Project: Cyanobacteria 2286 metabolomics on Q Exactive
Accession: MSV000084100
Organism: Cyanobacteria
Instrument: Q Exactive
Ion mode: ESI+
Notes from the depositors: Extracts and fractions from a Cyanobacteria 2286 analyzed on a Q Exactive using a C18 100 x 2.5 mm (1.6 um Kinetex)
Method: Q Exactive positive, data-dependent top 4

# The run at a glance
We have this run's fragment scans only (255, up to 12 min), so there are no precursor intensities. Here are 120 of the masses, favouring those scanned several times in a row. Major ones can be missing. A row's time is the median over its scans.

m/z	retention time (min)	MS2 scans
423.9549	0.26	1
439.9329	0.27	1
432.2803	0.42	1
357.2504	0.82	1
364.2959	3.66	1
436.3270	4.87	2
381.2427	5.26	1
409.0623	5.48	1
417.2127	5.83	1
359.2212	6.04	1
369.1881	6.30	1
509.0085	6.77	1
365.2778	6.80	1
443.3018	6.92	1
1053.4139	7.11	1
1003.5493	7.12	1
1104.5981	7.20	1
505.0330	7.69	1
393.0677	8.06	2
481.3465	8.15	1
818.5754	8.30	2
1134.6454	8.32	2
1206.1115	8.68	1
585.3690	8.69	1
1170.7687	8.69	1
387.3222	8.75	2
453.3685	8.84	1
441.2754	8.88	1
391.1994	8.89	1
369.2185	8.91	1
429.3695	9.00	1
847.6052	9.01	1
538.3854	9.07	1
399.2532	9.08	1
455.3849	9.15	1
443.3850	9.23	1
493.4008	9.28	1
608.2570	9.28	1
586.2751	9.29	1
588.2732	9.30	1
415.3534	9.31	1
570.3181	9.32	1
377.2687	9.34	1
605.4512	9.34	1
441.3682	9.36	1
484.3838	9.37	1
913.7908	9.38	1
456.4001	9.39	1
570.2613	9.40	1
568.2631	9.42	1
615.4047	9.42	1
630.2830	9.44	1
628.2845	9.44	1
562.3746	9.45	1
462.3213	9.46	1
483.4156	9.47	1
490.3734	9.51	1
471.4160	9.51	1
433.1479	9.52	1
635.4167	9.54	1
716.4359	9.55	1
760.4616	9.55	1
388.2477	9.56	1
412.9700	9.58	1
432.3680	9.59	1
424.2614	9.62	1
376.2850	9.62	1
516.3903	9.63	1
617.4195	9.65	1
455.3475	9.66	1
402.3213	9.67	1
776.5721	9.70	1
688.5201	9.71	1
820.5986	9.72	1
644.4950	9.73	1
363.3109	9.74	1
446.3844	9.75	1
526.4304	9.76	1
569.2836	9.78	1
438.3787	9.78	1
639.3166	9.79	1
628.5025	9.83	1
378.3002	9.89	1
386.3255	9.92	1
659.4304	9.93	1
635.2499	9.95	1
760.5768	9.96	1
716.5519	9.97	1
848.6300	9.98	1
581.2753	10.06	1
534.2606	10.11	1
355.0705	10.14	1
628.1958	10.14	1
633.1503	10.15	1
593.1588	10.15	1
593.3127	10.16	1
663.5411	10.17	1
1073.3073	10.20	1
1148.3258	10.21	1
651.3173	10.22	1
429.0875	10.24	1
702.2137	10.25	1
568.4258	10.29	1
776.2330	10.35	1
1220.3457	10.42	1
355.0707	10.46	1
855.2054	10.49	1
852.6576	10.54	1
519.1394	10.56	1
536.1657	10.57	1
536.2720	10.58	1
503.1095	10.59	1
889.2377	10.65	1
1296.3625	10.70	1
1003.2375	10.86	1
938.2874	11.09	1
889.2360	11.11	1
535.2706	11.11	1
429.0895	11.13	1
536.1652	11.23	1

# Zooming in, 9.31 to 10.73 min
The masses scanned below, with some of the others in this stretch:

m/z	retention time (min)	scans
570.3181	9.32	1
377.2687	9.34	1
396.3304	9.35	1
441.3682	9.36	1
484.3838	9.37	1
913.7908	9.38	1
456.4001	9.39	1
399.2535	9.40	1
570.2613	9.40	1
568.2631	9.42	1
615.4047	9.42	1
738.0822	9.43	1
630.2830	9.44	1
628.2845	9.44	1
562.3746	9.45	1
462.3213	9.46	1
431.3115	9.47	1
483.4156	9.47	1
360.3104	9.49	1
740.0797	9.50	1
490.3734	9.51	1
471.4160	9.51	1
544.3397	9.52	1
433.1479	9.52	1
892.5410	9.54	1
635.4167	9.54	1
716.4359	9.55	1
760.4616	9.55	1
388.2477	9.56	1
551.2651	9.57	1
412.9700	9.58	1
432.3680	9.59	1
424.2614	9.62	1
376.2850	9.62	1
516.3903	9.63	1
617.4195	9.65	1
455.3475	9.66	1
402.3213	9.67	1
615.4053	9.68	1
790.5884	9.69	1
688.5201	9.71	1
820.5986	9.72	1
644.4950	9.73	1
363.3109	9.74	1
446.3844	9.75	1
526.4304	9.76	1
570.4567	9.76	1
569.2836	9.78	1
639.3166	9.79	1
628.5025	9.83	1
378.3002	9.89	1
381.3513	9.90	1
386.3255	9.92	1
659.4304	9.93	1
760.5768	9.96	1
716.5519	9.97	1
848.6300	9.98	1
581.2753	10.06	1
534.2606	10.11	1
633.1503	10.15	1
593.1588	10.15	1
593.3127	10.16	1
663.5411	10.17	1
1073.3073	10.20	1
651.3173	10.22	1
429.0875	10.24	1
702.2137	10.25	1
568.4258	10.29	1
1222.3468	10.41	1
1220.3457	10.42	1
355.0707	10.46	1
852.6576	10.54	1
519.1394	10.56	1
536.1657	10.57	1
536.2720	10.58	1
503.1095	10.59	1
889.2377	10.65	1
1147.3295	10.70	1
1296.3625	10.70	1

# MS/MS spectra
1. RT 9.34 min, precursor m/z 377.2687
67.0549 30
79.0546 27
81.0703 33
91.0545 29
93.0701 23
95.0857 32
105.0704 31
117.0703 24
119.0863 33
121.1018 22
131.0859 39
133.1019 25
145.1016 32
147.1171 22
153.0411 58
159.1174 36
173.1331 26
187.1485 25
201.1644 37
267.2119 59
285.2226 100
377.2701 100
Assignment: Likely the lipid MG 20:5 (C23H36O4, [M+H]+). Confidence 0.80.
Fragment ions:
67.0549: C5H7+
79.0546: C6H7+
81.0703: C6H9+
91.0545: C7H7+
93.0701: C7H9+
95.0857: C7H11+
105.0704: C8H9+
117.0703: C9H9+
119.0863: C9H11+
121.1018: C9H13+
131.0859: C10H11+
133.1019: C10H13+
145.1016: C11H13+
147.1171: C11H15+
159.1174: C12H15+
173.1331: C13H17+
187.1485: C14H19+
201.1644: C15H21+
267.2119: C20H27+
285.2226: C20H29O+ loss of C3H8O3
377.2701: C23H37O4+ precursor

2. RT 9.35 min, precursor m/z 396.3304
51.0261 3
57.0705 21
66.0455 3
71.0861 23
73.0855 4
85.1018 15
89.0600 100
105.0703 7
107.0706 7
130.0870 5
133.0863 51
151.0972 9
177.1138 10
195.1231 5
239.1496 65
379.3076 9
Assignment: Tentatively 2-[2-[2-[2-(2-decoxyethoxy)ethoxy]ethoxy]ethoxy]ethanol, CCCCCCCCCCOCCOCCOCCOCCOCCO or a related isomer (C20H42O6, [M+NH4]+). Confidence 0.51. Likely class: Organooxygen compounds.
Fragment ions:
57.0705: C4H9+
71.0861: C5H11+
85.1018: C6H13+
89.0600: C4H9O2+
105.0703: C8H9+
107.0706: C4H11O3+
133.0863: C6H13O3+
151.0972: C6H15O4+
195.1231: C8H19O5+
239.1496: C10H23O6+
379.3076: C20H43O6+ loss of NH3

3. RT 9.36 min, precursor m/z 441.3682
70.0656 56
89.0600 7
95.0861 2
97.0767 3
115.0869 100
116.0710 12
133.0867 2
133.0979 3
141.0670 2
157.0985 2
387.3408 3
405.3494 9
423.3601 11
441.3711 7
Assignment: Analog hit: FA 17:1 amide of ornithine | [M+H]+ | delta +58.0419 | +C3H6O. Likely C25H48N2O4, observed as [M+H]+. The link is tentative.
Fragment ions:
70.0656: C4H8N+
95.0861: C7H11+
97.0767: C5H9N2+
115.0869: C5H11N2O+
116.0710: C5H10NO2+
133.0979: C5H13N2O2+
405.3494: C25H45N2O2+ loss of 2 H2O
423.3601: C25H47N2O3+ loss of H2O
441.3711: C25H49N2O4+ precursor

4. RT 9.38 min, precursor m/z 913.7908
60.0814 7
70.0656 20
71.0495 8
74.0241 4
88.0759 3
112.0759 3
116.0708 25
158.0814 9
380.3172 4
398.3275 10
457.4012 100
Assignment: Possibly a dimer of the ion at 457.4012. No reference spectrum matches. Formula: undetermined. Fragments with one fitting formula: 116.0708 C5H10NO2+, 71.0495 C4H7O+, 70.0656 C4H8N+, 60.0814 C3H10N+. Possible markers: 70.0656 (proline immonium).

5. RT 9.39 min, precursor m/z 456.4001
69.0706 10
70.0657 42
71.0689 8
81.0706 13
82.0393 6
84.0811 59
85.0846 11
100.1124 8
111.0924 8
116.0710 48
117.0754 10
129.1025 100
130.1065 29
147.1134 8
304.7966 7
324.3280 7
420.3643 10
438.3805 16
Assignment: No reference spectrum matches. Formula: undetermined. Fragments with one fitting formula: 116.0710 C5H10NO2+, 111.0924 C6H11N2+, 100.1124 C6H14N+, 84.0811 C5H10N+, 82.0393 C3H4N3+, 81.0706 C6H9+, 70.0657 C4H8N+, 69.0706 C5H9+. Possible markers: 84.0811 (lysine or pipecolate immonium), 70.0657 (proline immonium).

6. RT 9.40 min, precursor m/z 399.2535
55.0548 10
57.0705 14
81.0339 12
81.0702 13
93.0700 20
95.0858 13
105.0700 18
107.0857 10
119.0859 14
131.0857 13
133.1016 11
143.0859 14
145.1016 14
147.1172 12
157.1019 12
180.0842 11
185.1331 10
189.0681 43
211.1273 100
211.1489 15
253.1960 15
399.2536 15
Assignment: Elutes with scan 1, and together they fit one molecule, C23H36O4, as [M+H]+ there and [M+Na]+ here. Without that clue: Best ion formula, uncertain: C25H35O4+. Confidence 0.63.
Fragment ions:
55.0548: C4H7+
57.0705: C4H9+
81.0339: C5H5O+
81.0702: C6H9+
93.0700: C7H9+
95.0858: C7H11+
105.0700: C8H9+
107.0857: C8H11+
119.0859: C9H11+
131.0857: C10H11+
133.1016: C10H13+
143.0859: C11H11+
145.1016: C11H13+
147.1172: C11H15+
157.1019: C12H13+
185.1331: C14H17+
211.1489: C16H19+
253.1960: C19H25+
399.2536: C25H35O4+ precursor

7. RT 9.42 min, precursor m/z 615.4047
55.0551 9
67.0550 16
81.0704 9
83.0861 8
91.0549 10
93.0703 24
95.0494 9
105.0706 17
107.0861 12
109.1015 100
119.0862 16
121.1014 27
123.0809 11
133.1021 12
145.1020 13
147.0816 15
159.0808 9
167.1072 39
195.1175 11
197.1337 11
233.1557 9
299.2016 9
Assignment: Likely formula C40H54O5 ([M+H]+, ion C40H55O5+). Confidence 0.74.
Fragment ions:
55.0551: C4H7+
67.0550: C5H7+
81.0704: C6H9+
83.0861: C6H11+
91.0549: C7H7+
93.0703: C7H9+
95.0494: C6H7O+
105.0706: C8H9+
107.0861: C8H11+
109.1015: C8H13+
119.0862: C9H11+
121.1014: C9H13+
123.0809: C8H11O+
133.1021: C10H13+
145.1020: C11H13+
147.0816: C10H11O+
159.0808: C11H11O+
167.1072: C10H15O2+
195.1175: C15H15+
197.1337: C15H17+
299.2016: C20H27O2+

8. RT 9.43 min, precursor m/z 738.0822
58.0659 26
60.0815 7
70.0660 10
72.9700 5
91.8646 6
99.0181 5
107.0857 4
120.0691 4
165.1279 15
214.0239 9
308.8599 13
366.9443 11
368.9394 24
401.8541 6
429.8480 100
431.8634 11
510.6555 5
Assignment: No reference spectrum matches. Formula: undetermined. Fragments with one fitting formula: 70.0660 C4H8N+, 60.0815 C3H10N+, 58.0659 C3H8N+.

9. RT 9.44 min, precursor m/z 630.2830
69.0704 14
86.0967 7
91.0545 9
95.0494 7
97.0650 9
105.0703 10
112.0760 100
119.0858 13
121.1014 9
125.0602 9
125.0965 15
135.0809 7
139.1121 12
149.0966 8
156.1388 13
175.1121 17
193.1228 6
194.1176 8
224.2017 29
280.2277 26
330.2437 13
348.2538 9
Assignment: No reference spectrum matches. Formula: undetermined. Fragments with one fitting formula: 149.0966 C10H13O+, 125.0602 C7H9O2+, 121.1014 C9H13+, 119.0858 C9H11+, 105.0703 C8H9+, 91.0545 C7H7+, 86.0967 C5H12N+, 69.0704 C5H9+.

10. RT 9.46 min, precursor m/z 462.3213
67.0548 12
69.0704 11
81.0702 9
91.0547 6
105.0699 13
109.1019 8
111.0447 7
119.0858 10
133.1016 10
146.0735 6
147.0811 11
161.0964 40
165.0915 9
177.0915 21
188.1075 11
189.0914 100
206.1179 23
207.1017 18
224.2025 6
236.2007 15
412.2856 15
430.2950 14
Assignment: Composition C27H44NO5+; not identified further. Confidence 0.99.
Fragment ions:
67.0548: C5H7+
69.0704: C5H9+
81.0702: C6H9+
91.0547: C7H7+
105.0699: C8H9+
109.1019: C8H13+
111.0447: C6H7O2+
119.0858: C9H11+
133.1016: C10H13+
147.0811: C10H11O+
161.0964: C11H13O+
165.0915: C10H13O2+
177.0915: C11H13O2+
188.1075: C12H14NO+
189.0914: C12H13O2+
206.1179: C12H16NO2+
207.1017: C12H15O3+
224.2025: C14H26NO+
236.2007: C15H26NO+
412.2856: C26H38NO3+
430.2950: C26H40NO4+ loss of CH4O

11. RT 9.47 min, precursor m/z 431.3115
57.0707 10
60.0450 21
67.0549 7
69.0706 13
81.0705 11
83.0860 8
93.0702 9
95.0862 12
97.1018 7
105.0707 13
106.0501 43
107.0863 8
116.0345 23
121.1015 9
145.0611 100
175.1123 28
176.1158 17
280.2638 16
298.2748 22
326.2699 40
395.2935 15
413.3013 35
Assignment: Likely formula C22H42N2O6 ([M+H]+, ion C22H43N2O6+). Confidence 0.95. Likely class: Carboxylic acids and derivatives.
Fragment ions:
57.0707: C4H9+
60.0450: C2H6NO+
67.0549: C5H7+
69.0706: C5H9+
81.0705: C6H9+
83.0860: C6H11+
93.0702: C7H9+
95.0862: C7H11+
97.1018: C7H13+
105.0707: C8H9+
106.0501: C3H8NO3+
107.0863: C8H11+
116.0345: C4H6NO3+
121.1015: C9H13+
145.0611: C5H9N2O3+
175.1123: C12H15O+
280.2638: C18H34NO+
298.2748: C18H36NO2+
326.2699: C19H36NO3+
395.2935: C22H39N2O4+ loss of 2 H2O
413.3013: C22H41N2O5+ loss of H2O

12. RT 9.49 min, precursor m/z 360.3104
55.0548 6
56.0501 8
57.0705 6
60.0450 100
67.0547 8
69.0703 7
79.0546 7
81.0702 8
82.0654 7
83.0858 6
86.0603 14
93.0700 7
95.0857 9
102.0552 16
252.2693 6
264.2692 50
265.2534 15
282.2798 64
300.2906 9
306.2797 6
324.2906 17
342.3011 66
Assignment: C20H41NO4, seen as [M+H]+: Cer 20:0;O3. Sum composition; the individual chains are not resolved.
Fragment ions:
55.0548: C4H7+
56.0501: C3H6N+
57.0705: C4H9+
60.0450: C2H6NO+
67.0547: C5H7+
69.0703: C5H9+
79.0546: C6H7+
81.0702: C6H9+
82.0654: C5H8N+
83.0858: C6H11+
86.0603: C4H8NO+
93.0700: C7H9+
95.0857: C7H11+
102.0552: C4H8NO2+
252.2693: C17H34N+
264.2692: C18H34N+
265.2534: C18H33O+
282.2798: C18H36NO+ loss of C2H6O3
300.2906: C18H38NO2+ loss of C2H4O2
306.2797: C20H36NO+ loss of 3 H2O
324.2906: C20H38NO2+ loss of 2 H2O
342.3011: C20H40NO3+ loss of H2O

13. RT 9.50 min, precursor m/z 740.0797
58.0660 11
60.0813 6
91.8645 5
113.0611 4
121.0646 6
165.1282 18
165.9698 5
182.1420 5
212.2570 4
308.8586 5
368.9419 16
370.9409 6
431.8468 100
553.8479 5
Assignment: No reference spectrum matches. Formula: undetermined. Fragments with one fitting formula: 165.1282 C11H17O+, 60.0813 C3H10N+, 58.0660 C3H8N+.

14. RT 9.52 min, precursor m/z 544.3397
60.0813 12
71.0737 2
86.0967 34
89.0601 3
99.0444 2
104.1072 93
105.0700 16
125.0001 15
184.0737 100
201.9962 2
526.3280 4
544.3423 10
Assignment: [M+H]+ of LPC 20:4, C28H50NO7P (rule-based lipid annotation). The chain is known only by its carbons and double bonds.
Fragment ions:
60.0813: C3H10N+
86.0967: C5H12N+
104.1072: C5H14NO+
105.0700: C8H9+
125.0001: C2H6O4P+
184.0737: C5H15NO4P+
544.3423: C28H51NO7P+ precursor

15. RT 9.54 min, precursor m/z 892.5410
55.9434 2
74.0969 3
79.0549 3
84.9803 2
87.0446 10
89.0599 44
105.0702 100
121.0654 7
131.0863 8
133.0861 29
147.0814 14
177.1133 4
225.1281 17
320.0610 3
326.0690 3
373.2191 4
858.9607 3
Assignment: Likely formula C48H74O14 ([M+NH4]+, ion C48H78NO14+). Confidence 0.94.
Fragment ions:
87.0446: C4H7O2+
105.0702: C8H9+
121.0654: C8H9O+
131.0863: C10H11+
147.0814: C10H11O+
225.1281: C16H17O+
373.2191: C26H29O2+

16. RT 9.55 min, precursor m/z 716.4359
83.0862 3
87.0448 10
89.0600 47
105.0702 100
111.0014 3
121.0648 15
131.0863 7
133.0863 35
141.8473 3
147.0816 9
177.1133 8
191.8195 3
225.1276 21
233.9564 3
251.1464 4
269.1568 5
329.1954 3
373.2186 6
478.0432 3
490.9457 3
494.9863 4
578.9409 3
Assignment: Best ion formula, uncertain: C40H62NO10+. Confidence 0.57.
Fragment ions:
87.0448: C4H7O2+
105.0702: C8H9+
121.0648: C8H9O+
131.0863: C10H11+
147.0816: C10H11O+
225.1276: C16H17O+
373.2186: C26H29O2+

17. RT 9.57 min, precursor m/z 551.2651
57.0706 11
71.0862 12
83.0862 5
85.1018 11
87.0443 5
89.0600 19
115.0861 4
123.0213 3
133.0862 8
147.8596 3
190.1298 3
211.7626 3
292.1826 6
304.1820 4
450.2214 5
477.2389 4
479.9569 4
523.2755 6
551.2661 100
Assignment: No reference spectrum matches. Formula: undetermined. Fragments with one fitting formula: 115.0861 C5H11N2O+, 89.0600 C4H9O2+, 87.0443 C4H7O2+, 85.1018 C6H13+, 83.0862 C6H11+, 71.0862 C5H11+, 57.0706 C4H9+. Possible markers: 89.0600 (polyethylene glycol unit).

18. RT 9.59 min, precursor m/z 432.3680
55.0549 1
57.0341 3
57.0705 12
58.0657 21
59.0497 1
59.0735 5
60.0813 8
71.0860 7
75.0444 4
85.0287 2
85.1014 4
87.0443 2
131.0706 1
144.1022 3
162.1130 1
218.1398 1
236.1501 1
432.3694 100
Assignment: Best ion formula, uncertain: C24H50NO5+. Confidence 0.51.
Fragment ions:
57.0341: C3H5O+
57.0705: C4H9+
58.0657: C3H8N+
60.0813: C3H10N+
71.0860: C5H11+
75.0444: C3H7O2+
85.0287: C4H5O2+
85.1014: C6H13+
87.0443: C4H7O2+
131.0706: C6H11O3+
144.1022: C7H14NO2+
162.1130: C7H16NO3+
236.1501: C10H22NO5+
432.3694: C24H50NO5+ precursor

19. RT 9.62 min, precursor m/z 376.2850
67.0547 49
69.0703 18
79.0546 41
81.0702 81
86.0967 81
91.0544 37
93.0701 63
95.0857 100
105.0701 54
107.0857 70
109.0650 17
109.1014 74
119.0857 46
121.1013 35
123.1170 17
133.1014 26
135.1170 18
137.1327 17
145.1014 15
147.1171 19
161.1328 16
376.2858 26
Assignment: Likely formula C23H37NO3 ([M+H]+, ion C23H38NO3+). Confidence 0.84.
Fragment ions:
67.0547: C5H7+
69.0703: C5H9+
79.0546: C6H7+
81.0702: C6H9+
86.0967: C5H12N+
91.0544: C7H7+
93.0701: C7H9+
95.0857: C7H11+
105.0701: C8H9+
107.0857: C8H11+
109.0650: C7H9O+
109.1014: C8H13+
119.0857: C9H11+
121.1013: C9H13+
123.1170: C9H15+
133.1014: C10H13+
135.1170: C10H15+
137.1327: C10H17+
145.1014: C11H13+
147.1171: C11H15+
161.1328: C12H17+
376.2858: C23H38NO3+ precursor

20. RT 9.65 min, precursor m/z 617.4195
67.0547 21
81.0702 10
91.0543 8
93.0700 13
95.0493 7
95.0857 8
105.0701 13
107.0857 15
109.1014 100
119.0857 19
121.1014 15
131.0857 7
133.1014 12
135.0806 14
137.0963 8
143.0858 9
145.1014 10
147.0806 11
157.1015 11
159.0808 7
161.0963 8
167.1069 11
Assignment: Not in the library, but it fragments like Fucoxanthin (CC(=O)OC1CC(C)(C)C(=C=CC(C)=CC=CC(C)=CC=CC=C(C)C=CC=C(C)C(=O)CC23OC2(C)CC(O)CC3(C)C)C(C)(O)C1) offset by -42.0106 = -C2H2O. Likely C40H56O5, observed as [M+H]+. Reads as an acetyl group removed.
Fragment ions:
67.0547: C5H7+
81.0702: C6H9+
91.0543: C7H7+
93.0700: C7H9+
95.0493: C6H7O+
95.0857: C7H11+
105.0701: C8H9+
107.0857: C8H11+
109.1014: C8H13+
119.0857: C9H11+
121.1014: C9H13+
131.0857: C10H11+
133.1014: C10H13+
135.0806: C9H11O+
137.0963: C9H13O+
143.0858: C11H11+
145.1014: C11H13+
147.0806: C10H11O+
157.1015: C12H13+
159.0808: C11H11O+
161.0963: C11H13O+

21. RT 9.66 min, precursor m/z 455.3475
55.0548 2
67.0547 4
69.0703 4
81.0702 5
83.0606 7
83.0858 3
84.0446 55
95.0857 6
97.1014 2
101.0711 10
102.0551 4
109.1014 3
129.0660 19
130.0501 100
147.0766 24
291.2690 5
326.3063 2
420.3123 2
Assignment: Likely formula C25H46N2O5 ([M+H]+, ion C25H47N2O5+). Confidence 0.92.
Fragment ions:
81.0702: C6H9+
83.0606: C4H7N2+
84.0446: C4H6NO+
95.0857: C7H11+
101.0711: C4H9N2O+
102.0551: C4H8NO2+
129.0660: C5H9N2O2+
130.0501: C5H8NO3+
147.0766: C5H11N2O3+
291.2690: C20H35O+

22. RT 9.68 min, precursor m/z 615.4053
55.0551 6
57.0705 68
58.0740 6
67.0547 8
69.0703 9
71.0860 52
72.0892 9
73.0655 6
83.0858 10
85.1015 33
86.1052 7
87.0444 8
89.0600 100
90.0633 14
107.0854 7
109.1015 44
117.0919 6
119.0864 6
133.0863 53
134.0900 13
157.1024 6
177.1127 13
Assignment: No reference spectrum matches. Formula: undetermined. Fragments with one fitting formula: 157.1024 C12H13+, 119.0864 C9H11+, 117.0919 C6H13O2+, 109.1015 C8H13+, 107.0854 C8H11+, 89.0600 C4H9O2+, 87.0444 C4H7O2+, 85.1015 C6H13+, 83.0858 C6H11+, 73.0655 C4H9O+, 71.0860 C5H11+, 69.0703 C5H9+, 67.0547 C5H7+, 57.0705 C4H9+, 55.0551 C4H7+. Possible markers: 89.0600 (polyethylene glycol unit).

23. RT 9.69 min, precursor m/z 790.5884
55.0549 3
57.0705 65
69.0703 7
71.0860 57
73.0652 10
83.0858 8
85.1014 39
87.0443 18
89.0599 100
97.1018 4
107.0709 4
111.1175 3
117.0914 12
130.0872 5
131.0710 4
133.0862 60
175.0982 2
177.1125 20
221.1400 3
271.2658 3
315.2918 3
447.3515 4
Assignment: Likely formula C39H80O14 ([M+NH4]+, ion C39H84NO14+). Confidence 0.90. Likely class: Organooxygen compounds.
Fragment ions:
57.0705: C4H9+
69.0703: C5H9+
71.0860: C5H11+
73.0652: C4H9O+
83.0858: C6H11+
85.1014: C6H13+
87.0443: C4H7O2+
89.0599: C4H9O2+
97.1018: C7H13+
107.0709: C4H11O3+
117.0914: C6H13O2+
131.0710: C6H11O3+
133.0862: C6H13O3+
177.1125: C8H17O4+
Candidates for C39H80O14 [M+NH4]+, with the chance of each:
CCCCCCCCCCCCCOCCOCCOCCOCCOCCOCCOCCOCCOCCOCCOCCOCCOCCO: 0.26
CC(C)CCCCCCCCCCOCCOCCOCCOCCOCCOCCOCCOCCOCCOCCOCCOCCOCCO: 0.05
none of these: 0.69

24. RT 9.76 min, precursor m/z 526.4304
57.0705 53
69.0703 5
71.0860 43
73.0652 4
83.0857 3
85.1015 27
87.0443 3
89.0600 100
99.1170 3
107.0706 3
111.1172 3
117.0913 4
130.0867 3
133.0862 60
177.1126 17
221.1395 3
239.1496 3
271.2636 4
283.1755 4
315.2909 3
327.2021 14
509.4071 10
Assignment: Tentatively CCCCCCCCCCCCCOCCOCCOCCOCCOCCOCCOCCO or a related isomer (C27H56O8, [M+NH4]+). Confidence 0.69. Likely class: Organooxygen compounds.
Fragment ions:
57.0705: C4H9+
69.0703: C5H9+
71.0860: C5H11+
85.1015: C6H13+
271.2636: C17H35O2+
327.2021: C14H31O8+
509.4071: C27H57O8+ loss of NH3

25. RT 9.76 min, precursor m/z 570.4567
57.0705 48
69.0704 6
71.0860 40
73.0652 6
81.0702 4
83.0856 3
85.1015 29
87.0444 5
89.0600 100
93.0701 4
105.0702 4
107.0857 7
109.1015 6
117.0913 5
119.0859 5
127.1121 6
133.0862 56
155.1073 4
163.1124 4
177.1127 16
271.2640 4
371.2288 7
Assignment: Tentatively CCCCCCCCCCCCCOCCOCCOCCOCCOCCOCCOCCOCCO or a related isomer (C29H60O9, [M+NH4]+). Confidence 0.52. Likely class: Organooxygen compounds.
Fragment ions:
57.0705: C4H9+
69.0704: C5H9+
71.0860: C5H11+
73.0652: C4H9O+
85.1015: C6H13+
87.0444: C4H7O2+
89.0600: C4H9O2+
93.0701: C7H9+
107.0857: C8H11+
109.1015: C8H13+
117.0913: C6H13O2+
119.0859: C9H11+
127.1121: C8H15O+
133.0862: C6H13O3+
177.1127: C8H17O4+
371.2288: C16H35O9+
Candidates for C29H60O9 [M+NH4]+, with the chance of each:
CCCCCCCCCCCCCOCCOCCOCCOCCOCCOCCOCCOCCO: 0.41
CC(C)CCCCCCCCCCOCCOCCOCCOCCOCCOCCOCCOCCO: 0.10
none of these: 0.49

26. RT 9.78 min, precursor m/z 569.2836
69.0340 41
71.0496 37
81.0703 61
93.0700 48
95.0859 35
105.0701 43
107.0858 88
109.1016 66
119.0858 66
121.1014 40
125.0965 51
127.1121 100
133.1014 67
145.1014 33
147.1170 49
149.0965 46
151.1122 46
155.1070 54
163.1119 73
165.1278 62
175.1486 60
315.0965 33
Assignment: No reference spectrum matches. Candidate ion formulas, none certain: C25H45O14+ 0.31. Fragments with one fitting formula: 147.1170 C11H15+, 145.1014 C11H13+, 133.1014 C10H13+, 121.1014 C9H13+, 119.0858 C9H11+, 109.1016 C8H13+, 107.0858 C8H11+, 105.0701 C8H9+, 95.0859 C7H11+, 93.0700 C7H9+, 81.0703 C6H9+, 71.0496 C4H7O+, 69.0340 C4H5O+.

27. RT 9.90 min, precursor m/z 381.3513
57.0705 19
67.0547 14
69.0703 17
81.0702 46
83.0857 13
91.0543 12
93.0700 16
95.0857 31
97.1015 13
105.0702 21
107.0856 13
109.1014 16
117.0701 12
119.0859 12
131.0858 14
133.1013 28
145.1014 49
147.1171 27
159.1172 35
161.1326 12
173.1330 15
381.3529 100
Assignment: Likely formula C28H48O2 ([M+H-2H2O]+, ion C28H45+). Confidence 0.83. Likely class: Steroids and steroid derivatives.
Fragment ions:
57.0705: C4H9+
67.0547: C5H7+
69.0703: C5H9+
81.0702: C6H9+
83.0857: C6H11+
91.0543: C7H7+
93.0700: C7H9+
95.0857: C7H11+
97.1015: C7H13+
105.0702: C8H9+
107.0856: C8H11+
109.1014: C8H13+
117.0701: C9H9+
119.0859: C9H11+
131.0858: C10H11+
133.1013: C10H13+
145.1014: C11H13+
147.1171: C11H15+
159.1172: C12H15+
161.1326: C12H17+
173.1330: C13H17+
381.3529: C28H45+ precursor
Candidates for C28H48O2 [M+H-2H2O]+, with the chance of each:
CC(C)C(C)CCC(C)C1CCC2C3C(O)C=C4CC(O)CCC4(C)C3CCC12C: 0.10
none of these: 0.90

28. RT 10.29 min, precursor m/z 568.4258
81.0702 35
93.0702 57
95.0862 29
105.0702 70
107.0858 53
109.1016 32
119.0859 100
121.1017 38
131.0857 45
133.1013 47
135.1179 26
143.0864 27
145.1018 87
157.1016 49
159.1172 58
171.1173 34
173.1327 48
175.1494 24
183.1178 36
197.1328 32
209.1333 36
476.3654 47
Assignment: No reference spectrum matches. Formula: undetermined. Fragments with one fitting formula: 173.1327 C13H17+, 171.1173 C13H15+, 159.1172 C12H15+, 157.1016 C12H13+, 145.1018 C11H13+, 143.0864 C11H11+, 135.1179 C10H15+, 133.1013 C10H13+, 131.0857 C10H11+, 121.1017 C9H13+, 119.0859 C9H11+, 109.1016 C8H13+, 107.0858 C8H11+, 105.0702 C8H9+, 95.0862 C7H11+, 93.0702 C7H9+, 81.0702 C6H9+.

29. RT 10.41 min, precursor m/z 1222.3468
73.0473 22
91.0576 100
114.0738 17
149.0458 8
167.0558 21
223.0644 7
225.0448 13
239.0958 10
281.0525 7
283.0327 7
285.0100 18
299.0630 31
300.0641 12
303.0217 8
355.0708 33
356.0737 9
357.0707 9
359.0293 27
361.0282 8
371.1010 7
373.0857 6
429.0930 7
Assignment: Likely siloxane background ion. Confidence 0.95.

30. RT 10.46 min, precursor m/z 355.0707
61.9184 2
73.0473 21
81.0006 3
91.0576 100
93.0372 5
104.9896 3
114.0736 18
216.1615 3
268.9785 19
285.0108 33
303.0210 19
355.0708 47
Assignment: Likely siloxane background ion. Confidence 0.95.

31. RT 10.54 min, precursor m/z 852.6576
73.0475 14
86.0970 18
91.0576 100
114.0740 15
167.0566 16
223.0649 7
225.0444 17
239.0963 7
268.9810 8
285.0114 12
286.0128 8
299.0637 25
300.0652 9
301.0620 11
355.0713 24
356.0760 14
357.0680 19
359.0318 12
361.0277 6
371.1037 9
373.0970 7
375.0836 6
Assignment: Likely siloxane background ion. Confidence 0.95.

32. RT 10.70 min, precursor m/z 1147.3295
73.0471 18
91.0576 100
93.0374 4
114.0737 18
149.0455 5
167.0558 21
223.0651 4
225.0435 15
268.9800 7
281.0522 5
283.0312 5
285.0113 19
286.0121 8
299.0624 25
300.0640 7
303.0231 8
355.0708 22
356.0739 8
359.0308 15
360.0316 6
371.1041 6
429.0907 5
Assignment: Likely siloxane background ion. Confidence 0.95.

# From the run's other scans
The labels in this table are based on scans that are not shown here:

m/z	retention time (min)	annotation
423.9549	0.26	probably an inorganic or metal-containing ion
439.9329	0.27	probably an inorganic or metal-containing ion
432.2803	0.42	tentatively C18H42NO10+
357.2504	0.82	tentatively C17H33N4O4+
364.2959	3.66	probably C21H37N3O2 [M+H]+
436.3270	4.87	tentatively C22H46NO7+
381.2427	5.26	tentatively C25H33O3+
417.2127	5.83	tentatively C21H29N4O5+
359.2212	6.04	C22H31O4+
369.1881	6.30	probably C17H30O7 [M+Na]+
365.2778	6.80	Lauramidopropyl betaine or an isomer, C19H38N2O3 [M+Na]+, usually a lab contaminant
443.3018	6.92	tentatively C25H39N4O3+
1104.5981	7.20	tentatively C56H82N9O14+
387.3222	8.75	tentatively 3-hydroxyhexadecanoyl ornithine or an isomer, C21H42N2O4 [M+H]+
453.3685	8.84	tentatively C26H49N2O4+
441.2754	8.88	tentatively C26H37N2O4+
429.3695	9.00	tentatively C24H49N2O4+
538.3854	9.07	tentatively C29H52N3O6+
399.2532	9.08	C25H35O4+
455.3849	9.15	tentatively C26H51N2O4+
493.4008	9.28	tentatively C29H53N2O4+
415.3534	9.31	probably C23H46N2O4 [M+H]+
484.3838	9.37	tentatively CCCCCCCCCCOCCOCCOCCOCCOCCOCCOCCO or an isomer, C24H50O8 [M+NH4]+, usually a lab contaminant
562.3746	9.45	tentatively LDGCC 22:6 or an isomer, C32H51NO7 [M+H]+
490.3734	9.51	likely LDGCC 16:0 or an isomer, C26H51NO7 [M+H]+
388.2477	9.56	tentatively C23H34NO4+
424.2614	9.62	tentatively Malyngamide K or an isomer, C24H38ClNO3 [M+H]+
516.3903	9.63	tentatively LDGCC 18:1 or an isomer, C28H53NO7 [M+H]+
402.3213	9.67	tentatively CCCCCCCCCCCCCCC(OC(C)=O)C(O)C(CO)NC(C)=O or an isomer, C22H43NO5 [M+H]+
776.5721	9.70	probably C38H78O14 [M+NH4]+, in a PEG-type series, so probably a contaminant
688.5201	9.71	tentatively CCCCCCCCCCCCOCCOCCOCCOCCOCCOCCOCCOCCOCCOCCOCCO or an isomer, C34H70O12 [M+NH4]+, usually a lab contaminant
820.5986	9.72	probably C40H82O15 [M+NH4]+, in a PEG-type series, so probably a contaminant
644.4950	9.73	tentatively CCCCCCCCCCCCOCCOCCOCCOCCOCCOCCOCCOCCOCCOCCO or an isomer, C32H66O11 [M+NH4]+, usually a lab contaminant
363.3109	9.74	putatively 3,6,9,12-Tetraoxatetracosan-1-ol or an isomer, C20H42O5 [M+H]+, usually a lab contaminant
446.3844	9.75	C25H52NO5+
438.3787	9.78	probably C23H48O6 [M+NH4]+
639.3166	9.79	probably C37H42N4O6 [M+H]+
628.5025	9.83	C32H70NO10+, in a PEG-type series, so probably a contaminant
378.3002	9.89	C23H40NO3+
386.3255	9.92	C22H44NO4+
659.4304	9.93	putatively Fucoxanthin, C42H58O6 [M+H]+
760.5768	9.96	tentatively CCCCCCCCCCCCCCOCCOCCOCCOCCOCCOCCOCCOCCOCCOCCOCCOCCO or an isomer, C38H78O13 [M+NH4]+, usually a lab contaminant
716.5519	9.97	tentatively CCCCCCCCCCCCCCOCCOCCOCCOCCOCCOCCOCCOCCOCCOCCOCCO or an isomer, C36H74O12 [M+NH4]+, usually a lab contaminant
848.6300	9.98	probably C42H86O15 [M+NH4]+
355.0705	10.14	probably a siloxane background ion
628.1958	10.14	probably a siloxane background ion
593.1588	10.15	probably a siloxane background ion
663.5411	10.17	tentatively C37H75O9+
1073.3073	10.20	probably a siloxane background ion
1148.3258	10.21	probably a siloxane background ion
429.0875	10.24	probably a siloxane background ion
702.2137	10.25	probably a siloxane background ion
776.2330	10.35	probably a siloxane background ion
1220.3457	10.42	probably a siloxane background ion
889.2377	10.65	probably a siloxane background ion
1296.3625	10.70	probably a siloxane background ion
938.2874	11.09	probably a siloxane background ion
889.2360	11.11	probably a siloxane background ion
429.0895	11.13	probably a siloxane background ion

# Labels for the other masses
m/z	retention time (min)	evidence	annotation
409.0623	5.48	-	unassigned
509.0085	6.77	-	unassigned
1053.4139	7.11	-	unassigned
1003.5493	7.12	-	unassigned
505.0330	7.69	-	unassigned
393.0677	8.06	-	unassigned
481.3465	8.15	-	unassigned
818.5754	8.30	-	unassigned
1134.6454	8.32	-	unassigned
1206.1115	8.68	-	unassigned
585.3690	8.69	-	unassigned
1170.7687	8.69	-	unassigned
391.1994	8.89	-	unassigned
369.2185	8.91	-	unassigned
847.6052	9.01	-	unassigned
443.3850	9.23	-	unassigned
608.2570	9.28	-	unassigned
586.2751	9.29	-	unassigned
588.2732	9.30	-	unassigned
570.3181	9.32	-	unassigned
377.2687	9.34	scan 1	likely MG 20:5, C23H36O4 [M+H]+
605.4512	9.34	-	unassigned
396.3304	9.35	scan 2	tentatively 2-[2-[2-[2-(2-decoxyethoxy)ethoxy]ethoxy]ethoxy]ethanol or an isomer, C20H42O6 [M+NH4]+, usually a lab contaminant
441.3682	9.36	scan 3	probably C25H48N2O4 [M+H]+
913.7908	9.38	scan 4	unassigned
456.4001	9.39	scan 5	unassigned
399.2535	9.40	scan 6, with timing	tentatively C25H35O4+, though it may just be [M+Na]+ of the molecule that gives 377.2687 (likely MG 20:5)
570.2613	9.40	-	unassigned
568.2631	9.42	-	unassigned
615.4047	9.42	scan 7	probably C40H54O5 [M+H]+
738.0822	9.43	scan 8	unassigned
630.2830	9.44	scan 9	unassigned
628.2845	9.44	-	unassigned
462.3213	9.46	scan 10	C27H44NO5+
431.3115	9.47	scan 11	probably C22H42N2O6 [M+H]+
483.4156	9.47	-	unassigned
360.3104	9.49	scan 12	putatively Cer 20:0;O3, C20H41NO4 [M+H]+
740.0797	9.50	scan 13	unassigned
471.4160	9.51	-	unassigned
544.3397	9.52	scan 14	LPC 20:4, C28H50NO7P [M+H]+
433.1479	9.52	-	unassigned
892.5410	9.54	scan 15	probably C48H74O14 [M+NH4]+
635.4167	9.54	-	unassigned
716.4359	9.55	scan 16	tentatively C40H62NO10+
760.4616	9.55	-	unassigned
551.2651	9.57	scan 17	unassigned
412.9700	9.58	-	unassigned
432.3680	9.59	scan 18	tentatively C24H50NO5+
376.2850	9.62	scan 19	probably C23H37NO3 [M+H]+
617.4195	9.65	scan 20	probably C40H56O5 [M+H]+
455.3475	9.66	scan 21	probably C25H46N2O5 [M+H]+
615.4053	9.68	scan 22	unassigned
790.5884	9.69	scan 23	probably C39H80O14 [M+NH4]+
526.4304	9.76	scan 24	tentatively CCCCCCCCCCCCCOCCOCCOCCOCCOCCOCCOCCO or an isomer, C27H56O8 [M+NH4]+, usually a lab contaminant
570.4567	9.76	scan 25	tentatively CCCCCCCCCCCCCOCCOCCOCCOCCOCCOCCOCCOCCO or an isomer, C29H60O9 [M+NH4]+, usually a lab contaminant
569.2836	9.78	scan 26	unassigned
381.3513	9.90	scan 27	probably C28H48O2 [M+H-2H2O]+
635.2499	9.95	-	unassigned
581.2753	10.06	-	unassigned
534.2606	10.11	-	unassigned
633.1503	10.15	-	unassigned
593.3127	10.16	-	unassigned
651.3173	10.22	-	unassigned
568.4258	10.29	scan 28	unassigned
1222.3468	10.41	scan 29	probably a siloxane background ion
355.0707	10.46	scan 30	probably a siloxane background ion
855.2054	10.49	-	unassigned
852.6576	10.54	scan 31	probably a siloxane background ion
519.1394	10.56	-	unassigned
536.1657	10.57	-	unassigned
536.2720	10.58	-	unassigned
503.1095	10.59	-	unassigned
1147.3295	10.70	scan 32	probably a siloxane background ion
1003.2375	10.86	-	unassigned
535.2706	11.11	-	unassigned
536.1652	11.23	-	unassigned